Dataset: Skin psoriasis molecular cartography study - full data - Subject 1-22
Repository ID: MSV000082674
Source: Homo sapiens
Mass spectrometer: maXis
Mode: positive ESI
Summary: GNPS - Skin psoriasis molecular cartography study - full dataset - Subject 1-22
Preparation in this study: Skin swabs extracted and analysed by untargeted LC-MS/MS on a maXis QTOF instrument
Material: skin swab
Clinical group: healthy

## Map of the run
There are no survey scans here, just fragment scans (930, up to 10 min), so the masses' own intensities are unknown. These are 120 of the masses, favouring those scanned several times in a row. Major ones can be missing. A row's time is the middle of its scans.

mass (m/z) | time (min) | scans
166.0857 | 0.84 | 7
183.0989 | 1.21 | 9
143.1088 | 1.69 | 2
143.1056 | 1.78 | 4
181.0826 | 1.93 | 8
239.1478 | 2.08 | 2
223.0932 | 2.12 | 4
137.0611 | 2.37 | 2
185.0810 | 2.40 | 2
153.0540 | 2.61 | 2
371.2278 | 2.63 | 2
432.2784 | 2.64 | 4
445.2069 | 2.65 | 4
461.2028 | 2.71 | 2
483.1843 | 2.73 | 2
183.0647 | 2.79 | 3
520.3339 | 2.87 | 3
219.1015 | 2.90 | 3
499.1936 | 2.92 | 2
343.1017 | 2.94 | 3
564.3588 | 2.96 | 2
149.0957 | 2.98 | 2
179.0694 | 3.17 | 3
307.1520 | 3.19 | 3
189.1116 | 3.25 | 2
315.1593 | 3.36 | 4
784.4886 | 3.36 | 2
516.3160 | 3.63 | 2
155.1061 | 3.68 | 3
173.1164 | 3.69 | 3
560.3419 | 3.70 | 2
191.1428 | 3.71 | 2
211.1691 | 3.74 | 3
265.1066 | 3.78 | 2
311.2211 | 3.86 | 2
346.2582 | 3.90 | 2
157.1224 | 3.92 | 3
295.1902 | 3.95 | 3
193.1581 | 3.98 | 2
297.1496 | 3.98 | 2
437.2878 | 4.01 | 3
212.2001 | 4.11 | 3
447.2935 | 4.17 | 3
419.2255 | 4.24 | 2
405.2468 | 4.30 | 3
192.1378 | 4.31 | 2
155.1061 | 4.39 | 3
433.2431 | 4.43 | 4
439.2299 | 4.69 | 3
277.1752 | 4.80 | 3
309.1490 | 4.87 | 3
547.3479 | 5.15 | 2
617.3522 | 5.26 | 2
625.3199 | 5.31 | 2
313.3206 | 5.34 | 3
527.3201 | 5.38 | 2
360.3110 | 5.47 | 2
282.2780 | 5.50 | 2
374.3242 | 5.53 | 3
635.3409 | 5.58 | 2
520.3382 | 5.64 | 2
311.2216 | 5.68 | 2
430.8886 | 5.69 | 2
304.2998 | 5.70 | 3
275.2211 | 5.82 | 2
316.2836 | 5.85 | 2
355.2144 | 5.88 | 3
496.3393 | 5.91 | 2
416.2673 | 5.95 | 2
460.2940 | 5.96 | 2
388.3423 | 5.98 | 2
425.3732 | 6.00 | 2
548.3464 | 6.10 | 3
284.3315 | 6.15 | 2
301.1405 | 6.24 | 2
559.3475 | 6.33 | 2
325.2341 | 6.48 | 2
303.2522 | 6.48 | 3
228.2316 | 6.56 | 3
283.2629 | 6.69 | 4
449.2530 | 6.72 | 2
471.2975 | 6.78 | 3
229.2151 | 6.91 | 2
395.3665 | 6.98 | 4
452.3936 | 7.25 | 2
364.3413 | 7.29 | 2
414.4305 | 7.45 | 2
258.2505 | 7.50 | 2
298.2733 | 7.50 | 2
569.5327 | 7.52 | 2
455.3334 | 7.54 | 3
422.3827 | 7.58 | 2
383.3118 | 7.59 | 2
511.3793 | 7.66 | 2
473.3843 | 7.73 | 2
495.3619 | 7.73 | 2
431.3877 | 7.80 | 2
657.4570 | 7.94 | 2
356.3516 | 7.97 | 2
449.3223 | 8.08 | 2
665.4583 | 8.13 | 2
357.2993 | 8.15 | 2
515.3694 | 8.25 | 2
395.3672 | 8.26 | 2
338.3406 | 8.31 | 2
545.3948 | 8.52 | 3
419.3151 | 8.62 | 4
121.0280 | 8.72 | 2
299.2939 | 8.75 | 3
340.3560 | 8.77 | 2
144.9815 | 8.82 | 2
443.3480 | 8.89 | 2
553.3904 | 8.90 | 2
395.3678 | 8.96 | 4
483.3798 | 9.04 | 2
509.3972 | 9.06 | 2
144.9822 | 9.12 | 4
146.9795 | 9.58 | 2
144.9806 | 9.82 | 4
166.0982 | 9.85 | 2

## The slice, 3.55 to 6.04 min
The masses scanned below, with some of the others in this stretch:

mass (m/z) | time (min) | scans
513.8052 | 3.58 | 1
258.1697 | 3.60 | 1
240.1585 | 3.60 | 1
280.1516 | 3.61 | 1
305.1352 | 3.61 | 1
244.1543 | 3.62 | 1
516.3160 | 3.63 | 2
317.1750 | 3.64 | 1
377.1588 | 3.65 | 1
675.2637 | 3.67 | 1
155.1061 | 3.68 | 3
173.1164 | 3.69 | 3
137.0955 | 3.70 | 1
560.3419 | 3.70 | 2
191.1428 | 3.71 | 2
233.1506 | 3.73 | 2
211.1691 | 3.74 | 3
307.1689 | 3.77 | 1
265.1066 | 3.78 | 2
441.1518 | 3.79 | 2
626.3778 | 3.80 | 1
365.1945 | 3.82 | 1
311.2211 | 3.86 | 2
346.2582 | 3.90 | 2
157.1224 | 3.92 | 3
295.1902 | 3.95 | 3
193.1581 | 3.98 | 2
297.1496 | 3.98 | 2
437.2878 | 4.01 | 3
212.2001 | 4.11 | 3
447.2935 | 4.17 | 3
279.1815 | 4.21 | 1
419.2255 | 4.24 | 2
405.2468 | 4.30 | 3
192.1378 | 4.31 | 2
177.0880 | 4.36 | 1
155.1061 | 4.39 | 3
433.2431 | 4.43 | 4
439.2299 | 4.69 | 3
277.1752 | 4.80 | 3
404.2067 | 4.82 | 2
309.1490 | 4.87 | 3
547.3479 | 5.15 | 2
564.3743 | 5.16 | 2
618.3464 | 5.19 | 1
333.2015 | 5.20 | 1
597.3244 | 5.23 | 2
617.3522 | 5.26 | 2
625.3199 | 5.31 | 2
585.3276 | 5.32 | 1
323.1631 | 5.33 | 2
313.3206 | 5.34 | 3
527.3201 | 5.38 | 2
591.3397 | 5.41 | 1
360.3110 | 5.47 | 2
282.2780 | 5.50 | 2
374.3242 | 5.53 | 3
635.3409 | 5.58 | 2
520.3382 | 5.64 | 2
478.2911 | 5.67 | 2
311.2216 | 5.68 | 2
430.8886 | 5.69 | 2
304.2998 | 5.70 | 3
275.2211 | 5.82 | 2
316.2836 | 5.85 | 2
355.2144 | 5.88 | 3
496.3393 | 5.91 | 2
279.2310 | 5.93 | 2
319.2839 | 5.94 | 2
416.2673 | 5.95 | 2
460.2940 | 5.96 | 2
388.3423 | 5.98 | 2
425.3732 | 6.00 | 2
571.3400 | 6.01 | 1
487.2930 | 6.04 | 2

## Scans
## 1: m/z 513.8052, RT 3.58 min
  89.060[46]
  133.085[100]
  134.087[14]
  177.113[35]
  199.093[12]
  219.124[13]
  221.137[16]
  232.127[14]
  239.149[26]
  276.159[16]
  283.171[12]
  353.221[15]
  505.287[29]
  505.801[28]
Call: By mass alone: 89.060 C4H9O2+. Often a marker: 89.060 (polyethylene glycol unit); isomers are possible.

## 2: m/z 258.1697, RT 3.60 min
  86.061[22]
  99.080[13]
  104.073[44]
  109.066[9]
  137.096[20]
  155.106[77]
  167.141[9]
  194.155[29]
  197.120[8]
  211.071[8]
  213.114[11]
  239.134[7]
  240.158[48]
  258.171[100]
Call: Ion C13H24NO4+, likely [M+H]+ of C13H23NO4; structure open.
Fragment ions: 86.061 = C4H8NO+ | 99.080 = C6H11O+ | 137.096 = C9H13O+ | 155.106 = C9H15O2+ | 240.158 = C13H22NO3+ | 258.171 = precursor

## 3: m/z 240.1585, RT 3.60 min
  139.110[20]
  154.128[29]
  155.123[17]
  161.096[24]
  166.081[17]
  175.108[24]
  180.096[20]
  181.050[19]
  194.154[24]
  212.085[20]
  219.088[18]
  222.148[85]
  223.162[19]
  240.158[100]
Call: Best ion formula, uncertain: C13H22NO3+.

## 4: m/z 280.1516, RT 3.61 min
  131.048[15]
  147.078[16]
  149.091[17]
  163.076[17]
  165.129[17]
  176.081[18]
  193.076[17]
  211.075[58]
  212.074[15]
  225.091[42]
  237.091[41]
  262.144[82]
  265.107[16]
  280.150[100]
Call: Appears at about the same time as scan 2, and the two masses fit one molecule, C13H23NO4, as [M+H]+ there and [M+Na]+ here. So this ion is probably C13H23NNaO4+.

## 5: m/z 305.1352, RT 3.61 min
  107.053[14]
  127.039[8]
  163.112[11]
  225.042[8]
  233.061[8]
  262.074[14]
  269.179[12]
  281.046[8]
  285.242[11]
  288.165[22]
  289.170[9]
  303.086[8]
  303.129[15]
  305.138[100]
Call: Best ion formula, uncertain: C15H22NaO5+. This scan alone may not settle the call.

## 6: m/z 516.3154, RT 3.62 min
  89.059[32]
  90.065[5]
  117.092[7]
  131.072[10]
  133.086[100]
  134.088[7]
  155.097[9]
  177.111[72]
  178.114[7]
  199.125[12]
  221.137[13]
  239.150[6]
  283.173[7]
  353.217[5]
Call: Best ion formula, uncertain: C26H46NO9+. This scan alone may not settle the call.
Fragment ions: 89.059 = C4H9O2+ | 133.086 = C6H13O3+ | 177.111 = C8H17O4+ | 221.137 = C10H21O5+ | 239.150 = C10H23O6+ | 283.173 = C12H27O7+ | 353.217 = C16H33O8+

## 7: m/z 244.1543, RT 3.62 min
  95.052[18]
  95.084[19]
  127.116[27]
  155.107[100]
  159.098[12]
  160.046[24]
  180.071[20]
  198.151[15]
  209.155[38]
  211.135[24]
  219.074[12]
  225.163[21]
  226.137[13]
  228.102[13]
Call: Best ion formula, uncertain: C12H22NO4+. Much of the strong signal is not assigned to this ion.

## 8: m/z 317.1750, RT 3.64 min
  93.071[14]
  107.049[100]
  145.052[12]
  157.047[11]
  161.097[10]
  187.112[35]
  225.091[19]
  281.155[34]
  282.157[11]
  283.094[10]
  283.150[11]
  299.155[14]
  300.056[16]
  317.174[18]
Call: Ion C19H25O4+, likely [M+H]+ of C19H24O4; structure open.
Fragment ions: 93.071 = C7H9+ | 107.049 = C7H7O+ | 187.112 = C13H15O+ | 281.155 = C19H21O2+ | 317.174 = precursor

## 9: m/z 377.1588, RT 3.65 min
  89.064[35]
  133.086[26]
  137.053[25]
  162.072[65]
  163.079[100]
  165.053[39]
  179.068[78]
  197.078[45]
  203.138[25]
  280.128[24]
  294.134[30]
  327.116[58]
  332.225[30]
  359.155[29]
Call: The ion is C20H25O7+. This scan alone may not settle the call. Much of the strong signal is not assigned to this ion.

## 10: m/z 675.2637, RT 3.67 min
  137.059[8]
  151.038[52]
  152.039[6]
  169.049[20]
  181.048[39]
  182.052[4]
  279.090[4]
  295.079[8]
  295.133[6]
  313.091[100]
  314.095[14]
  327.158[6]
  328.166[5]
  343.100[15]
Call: Tentatively COc1cc(CC(CO)C(CO)Cc2ccc(OC3OC(COC(=O)c4ccc(O)c(OC)c4)C(O)C(O)C3O)c(OC)c2)ccc1O or a related isomer (C34H42O14, [M+H]+).
Fragment ions: 137.059 = C8H9O2+ | 151.038 = C8H7O3+ | 169.049 = C8H9O4+ | 181.048 = C9H9O4+ | 295.079 = C14H15O7+ | 295.133 = C19H19O3+ | 313.091 = C14H17O8+ | 327.158 = C20H23O4+ | 343.100 = C15H19O9+

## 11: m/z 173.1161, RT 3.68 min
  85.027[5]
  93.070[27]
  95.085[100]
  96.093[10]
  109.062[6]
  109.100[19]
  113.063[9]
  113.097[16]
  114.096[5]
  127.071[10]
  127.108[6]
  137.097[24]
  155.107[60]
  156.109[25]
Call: Best ion formula, uncertain: C9H17O3+. This scan alone may not settle the call.
Fragment ions: 93.070 = C7H9+ | 95.085 = C7H11+ | 109.100 = C8H13+ | 113.097 = C7H13O+ | 137.097 = C9H13O+ | 155.107 = C9H15O2+

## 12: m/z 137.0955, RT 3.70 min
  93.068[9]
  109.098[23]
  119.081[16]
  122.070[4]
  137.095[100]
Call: Ion C9H13O+, likely [M+H]+ of C9H12O; structure open.

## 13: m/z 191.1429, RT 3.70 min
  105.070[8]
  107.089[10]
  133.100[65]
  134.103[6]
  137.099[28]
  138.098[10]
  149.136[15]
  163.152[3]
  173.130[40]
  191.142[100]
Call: The ion is C13H19O+. This scan alone may not settle the call.

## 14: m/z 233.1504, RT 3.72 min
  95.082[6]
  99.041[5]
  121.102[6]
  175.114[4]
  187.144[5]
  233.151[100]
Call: The ion is C13H22NaO2+. Another ion of the same compound would help confirm this.

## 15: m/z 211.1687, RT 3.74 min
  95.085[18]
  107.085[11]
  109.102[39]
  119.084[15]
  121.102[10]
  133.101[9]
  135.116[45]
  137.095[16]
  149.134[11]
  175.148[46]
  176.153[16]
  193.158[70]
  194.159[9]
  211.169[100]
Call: The ion is C13H23O2+.
Fragment ions: 95.085 = C7H11+ | 107.085 = C8H11+ | 109.102 = C8H13+ | 121.102 = C9H13+ | 133.101 = C10H13+ | 135.116 = C10H15+ | 137.095 = C9H13O+ | 175.148 = C13H19+ | 193.158 = C13H21O+ | 211.169 = precursor

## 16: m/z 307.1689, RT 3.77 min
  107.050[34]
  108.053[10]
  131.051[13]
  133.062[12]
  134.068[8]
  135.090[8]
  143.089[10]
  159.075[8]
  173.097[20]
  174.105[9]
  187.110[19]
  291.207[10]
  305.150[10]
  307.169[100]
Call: Best ion formula, uncertain: C21H23O2+.

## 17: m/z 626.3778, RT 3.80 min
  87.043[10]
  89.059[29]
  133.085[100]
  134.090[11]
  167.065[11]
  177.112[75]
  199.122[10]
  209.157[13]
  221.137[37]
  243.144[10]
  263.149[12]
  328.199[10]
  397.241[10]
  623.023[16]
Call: By mass alone: 89.059 C4H9O2+. Often a marker: 89.059 (polyethylene glycol unit); isomers are possible.

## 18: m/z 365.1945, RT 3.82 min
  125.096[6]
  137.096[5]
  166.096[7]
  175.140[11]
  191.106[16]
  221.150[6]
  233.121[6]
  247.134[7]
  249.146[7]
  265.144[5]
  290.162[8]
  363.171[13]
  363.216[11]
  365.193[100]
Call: Best ion formula, uncertain: C18H30NaO6+. Another ion of the same compound would help confirm this.

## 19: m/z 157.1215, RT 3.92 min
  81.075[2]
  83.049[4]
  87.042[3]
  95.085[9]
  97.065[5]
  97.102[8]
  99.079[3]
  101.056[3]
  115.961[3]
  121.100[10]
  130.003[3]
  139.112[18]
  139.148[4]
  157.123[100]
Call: Ion C9H17O2+, likely [M+H]+ of C9H16O2; structure open.
Fragment ions: 83.049 = C5H7O+ | 95.085 = C7H11+ | 97.065 = C6H9O+ | 99.079 = C6H11O+ | 121.100 = C9H13+ | 139.112 = C9H15O+ | 157.123 = precursor
Chance of each structure for C9H16O2 [M+H]+: 0.31 Delta-nonalactone, CCCCC1CCCC(=O)O1 | 0.10 -Nonanolactone, CCCCCC1CCC(=O)O1 | 0.03 3-Methyl-4-octanolide, CCCCC1OC(=O)CC1C | 0.56 not listed

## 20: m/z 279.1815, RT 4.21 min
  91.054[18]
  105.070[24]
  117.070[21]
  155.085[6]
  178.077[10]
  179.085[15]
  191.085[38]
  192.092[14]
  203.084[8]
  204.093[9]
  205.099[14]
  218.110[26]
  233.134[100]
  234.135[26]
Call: By mass alone: 155.085 C12H11+, 117.070 C9H9+, 105.070 C8H9+, 91.054 C7H7+. Often a marker: 91.054 (benzyl or tropylium); isomers are possible.

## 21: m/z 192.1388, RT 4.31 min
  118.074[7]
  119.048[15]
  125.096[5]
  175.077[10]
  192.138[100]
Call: The ion is C12H18NO+.
Fragment ions: 119.048 = C8H7O+ | 125.096 = C8H13O+ | 192.138 = precursor

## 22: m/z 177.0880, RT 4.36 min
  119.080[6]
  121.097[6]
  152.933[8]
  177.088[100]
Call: The ion is C9H14NaO2+. Another ion of the same compound would help confirm this.

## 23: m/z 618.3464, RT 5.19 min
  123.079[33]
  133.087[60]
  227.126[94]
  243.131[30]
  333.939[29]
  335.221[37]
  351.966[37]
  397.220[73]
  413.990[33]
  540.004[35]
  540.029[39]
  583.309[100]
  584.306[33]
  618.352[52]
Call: Best ion formula, uncertain: C30H52NO12+. Another ion of the same compound would help confirm this.

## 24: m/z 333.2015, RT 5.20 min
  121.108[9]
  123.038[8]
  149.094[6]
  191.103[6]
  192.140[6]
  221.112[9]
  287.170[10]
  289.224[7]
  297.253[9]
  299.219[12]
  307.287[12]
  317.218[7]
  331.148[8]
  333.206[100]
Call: Best ion formula, uncertain: C18H30NaO4+. Another ion of the same compound would help confirm this.

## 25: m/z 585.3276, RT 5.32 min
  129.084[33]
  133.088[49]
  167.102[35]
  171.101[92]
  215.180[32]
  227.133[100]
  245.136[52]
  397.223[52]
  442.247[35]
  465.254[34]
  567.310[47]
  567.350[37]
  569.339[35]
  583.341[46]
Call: Best ion formula, uncertain: C30H49O11+. Another ion of the same compound would help confirm this. Much of the strong signal is not assigned to this ion.

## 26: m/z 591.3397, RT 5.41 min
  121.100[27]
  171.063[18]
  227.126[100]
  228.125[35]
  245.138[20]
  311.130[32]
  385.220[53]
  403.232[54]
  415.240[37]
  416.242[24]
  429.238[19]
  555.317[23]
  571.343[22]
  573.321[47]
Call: Neutral losses: 2 H2O to 555.317.

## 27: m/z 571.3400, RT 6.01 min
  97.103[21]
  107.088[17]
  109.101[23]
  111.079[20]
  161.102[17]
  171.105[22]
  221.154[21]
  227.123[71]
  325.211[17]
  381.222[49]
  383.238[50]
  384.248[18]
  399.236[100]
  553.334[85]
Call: By mass alone: 109.101 C8H13+.

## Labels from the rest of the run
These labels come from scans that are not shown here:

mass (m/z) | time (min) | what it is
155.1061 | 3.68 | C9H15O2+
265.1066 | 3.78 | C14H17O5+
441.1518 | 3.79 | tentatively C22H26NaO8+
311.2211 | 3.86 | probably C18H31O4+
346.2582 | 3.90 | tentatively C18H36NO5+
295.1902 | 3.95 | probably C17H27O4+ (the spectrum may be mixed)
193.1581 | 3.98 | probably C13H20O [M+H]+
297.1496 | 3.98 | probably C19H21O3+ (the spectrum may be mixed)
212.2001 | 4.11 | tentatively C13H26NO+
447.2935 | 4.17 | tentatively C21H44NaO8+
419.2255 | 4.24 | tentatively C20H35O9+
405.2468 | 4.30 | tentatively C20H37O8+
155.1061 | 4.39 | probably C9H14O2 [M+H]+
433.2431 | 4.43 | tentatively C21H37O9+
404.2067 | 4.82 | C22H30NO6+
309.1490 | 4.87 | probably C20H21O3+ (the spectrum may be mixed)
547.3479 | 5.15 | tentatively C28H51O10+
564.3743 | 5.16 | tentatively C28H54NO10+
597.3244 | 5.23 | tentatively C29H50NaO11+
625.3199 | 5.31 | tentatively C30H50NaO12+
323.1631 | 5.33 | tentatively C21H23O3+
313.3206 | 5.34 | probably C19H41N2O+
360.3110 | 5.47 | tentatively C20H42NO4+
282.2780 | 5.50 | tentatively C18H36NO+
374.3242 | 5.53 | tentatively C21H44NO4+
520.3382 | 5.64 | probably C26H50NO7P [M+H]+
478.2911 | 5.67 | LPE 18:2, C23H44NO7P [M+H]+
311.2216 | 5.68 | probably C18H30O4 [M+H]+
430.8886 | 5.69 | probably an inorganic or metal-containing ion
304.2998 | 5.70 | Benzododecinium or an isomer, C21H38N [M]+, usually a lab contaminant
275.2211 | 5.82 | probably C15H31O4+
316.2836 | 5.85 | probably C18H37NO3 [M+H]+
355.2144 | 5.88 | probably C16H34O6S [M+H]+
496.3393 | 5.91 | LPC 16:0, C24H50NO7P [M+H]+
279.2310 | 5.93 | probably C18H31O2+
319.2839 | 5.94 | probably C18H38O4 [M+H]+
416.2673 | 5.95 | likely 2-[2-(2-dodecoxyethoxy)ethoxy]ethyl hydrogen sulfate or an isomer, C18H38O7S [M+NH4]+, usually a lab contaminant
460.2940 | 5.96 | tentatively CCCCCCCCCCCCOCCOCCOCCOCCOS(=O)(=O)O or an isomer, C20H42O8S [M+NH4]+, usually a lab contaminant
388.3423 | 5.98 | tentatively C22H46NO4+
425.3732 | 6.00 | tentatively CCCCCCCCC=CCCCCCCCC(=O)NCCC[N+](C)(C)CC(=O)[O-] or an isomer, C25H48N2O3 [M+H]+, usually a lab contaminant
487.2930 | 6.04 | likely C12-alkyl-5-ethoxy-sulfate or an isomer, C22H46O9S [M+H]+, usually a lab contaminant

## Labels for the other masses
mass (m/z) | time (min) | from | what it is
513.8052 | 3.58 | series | probably an ethoxylated polymer, one of a series 44.026 Da apart in neutral mass
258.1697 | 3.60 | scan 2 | probably C13H23NO4 [M+H]+
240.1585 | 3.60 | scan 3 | tentatively C13H22NO3+
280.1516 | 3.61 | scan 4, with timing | probably [M+Na]+ of the molecule that gives 258.1697 (C13H23NO4)
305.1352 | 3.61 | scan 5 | tentatively C15H22NaO5+
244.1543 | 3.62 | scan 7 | tentatively C12H22NO4+ (the spectrum may be mixed)
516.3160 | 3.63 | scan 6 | tentatively C26H46NO9+, in a PEG-type series, so probably a contaminant
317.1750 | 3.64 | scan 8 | probably C19H24O4 [M+H]+
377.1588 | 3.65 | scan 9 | probably C20H25O7+ (the spectrum may be mixed)
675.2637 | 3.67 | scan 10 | tentatively COc1cc(CC(CO)C(CO)Cc2ccc(OC3OC(COC(=O)c4ccc(O)c(OC)c4)C(O)C(O)C3O)c(OC)c2)ccc1O or an isomer, C34H42O14 [M+H]+
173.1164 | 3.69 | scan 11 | tentatively C9H17O3+
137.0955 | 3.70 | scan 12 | probably C9H12O [M+H]+
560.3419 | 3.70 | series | probably an ethoxylated polymer, one of a series 44.026 Da apart in neutral mass
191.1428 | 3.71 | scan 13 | probably C13H19O+
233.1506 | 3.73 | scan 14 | probably C13H22NaO2+
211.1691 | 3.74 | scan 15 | C13H23O2+
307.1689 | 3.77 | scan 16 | tentatively C21H23O2+
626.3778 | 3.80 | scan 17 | unknown
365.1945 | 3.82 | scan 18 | tentatively C18H30NaO6+
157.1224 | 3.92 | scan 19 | probably C9H16O2 [M+H]+
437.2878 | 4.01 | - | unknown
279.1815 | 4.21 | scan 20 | unknown
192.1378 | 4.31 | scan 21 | C12H18NO+
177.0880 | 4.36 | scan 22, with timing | probably [M+Na]+ of the molecule that gives 155.1061 (C9H14O2)
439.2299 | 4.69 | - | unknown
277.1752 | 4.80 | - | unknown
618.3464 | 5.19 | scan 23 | tentatively C30H52NO12+
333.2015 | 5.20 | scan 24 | tentatively C18H30NaO4+
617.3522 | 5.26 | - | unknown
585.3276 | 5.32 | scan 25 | tentatively C30H49O11+ (the spectrum may be mixed)
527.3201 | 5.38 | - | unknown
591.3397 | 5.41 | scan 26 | unknown
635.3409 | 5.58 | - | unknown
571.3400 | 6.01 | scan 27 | unknown

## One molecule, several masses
- At 3.60 min, 2 masses probably come from one molecule, C13H23NO4: 258.1697 [M+H]+ and 280.1516 [M+Na]+.
- At 4.39 min, 2 masses probably come from one molecule, C9H14O2: 155.1061 [M+H]+ and 177.0880 [M+Na]+.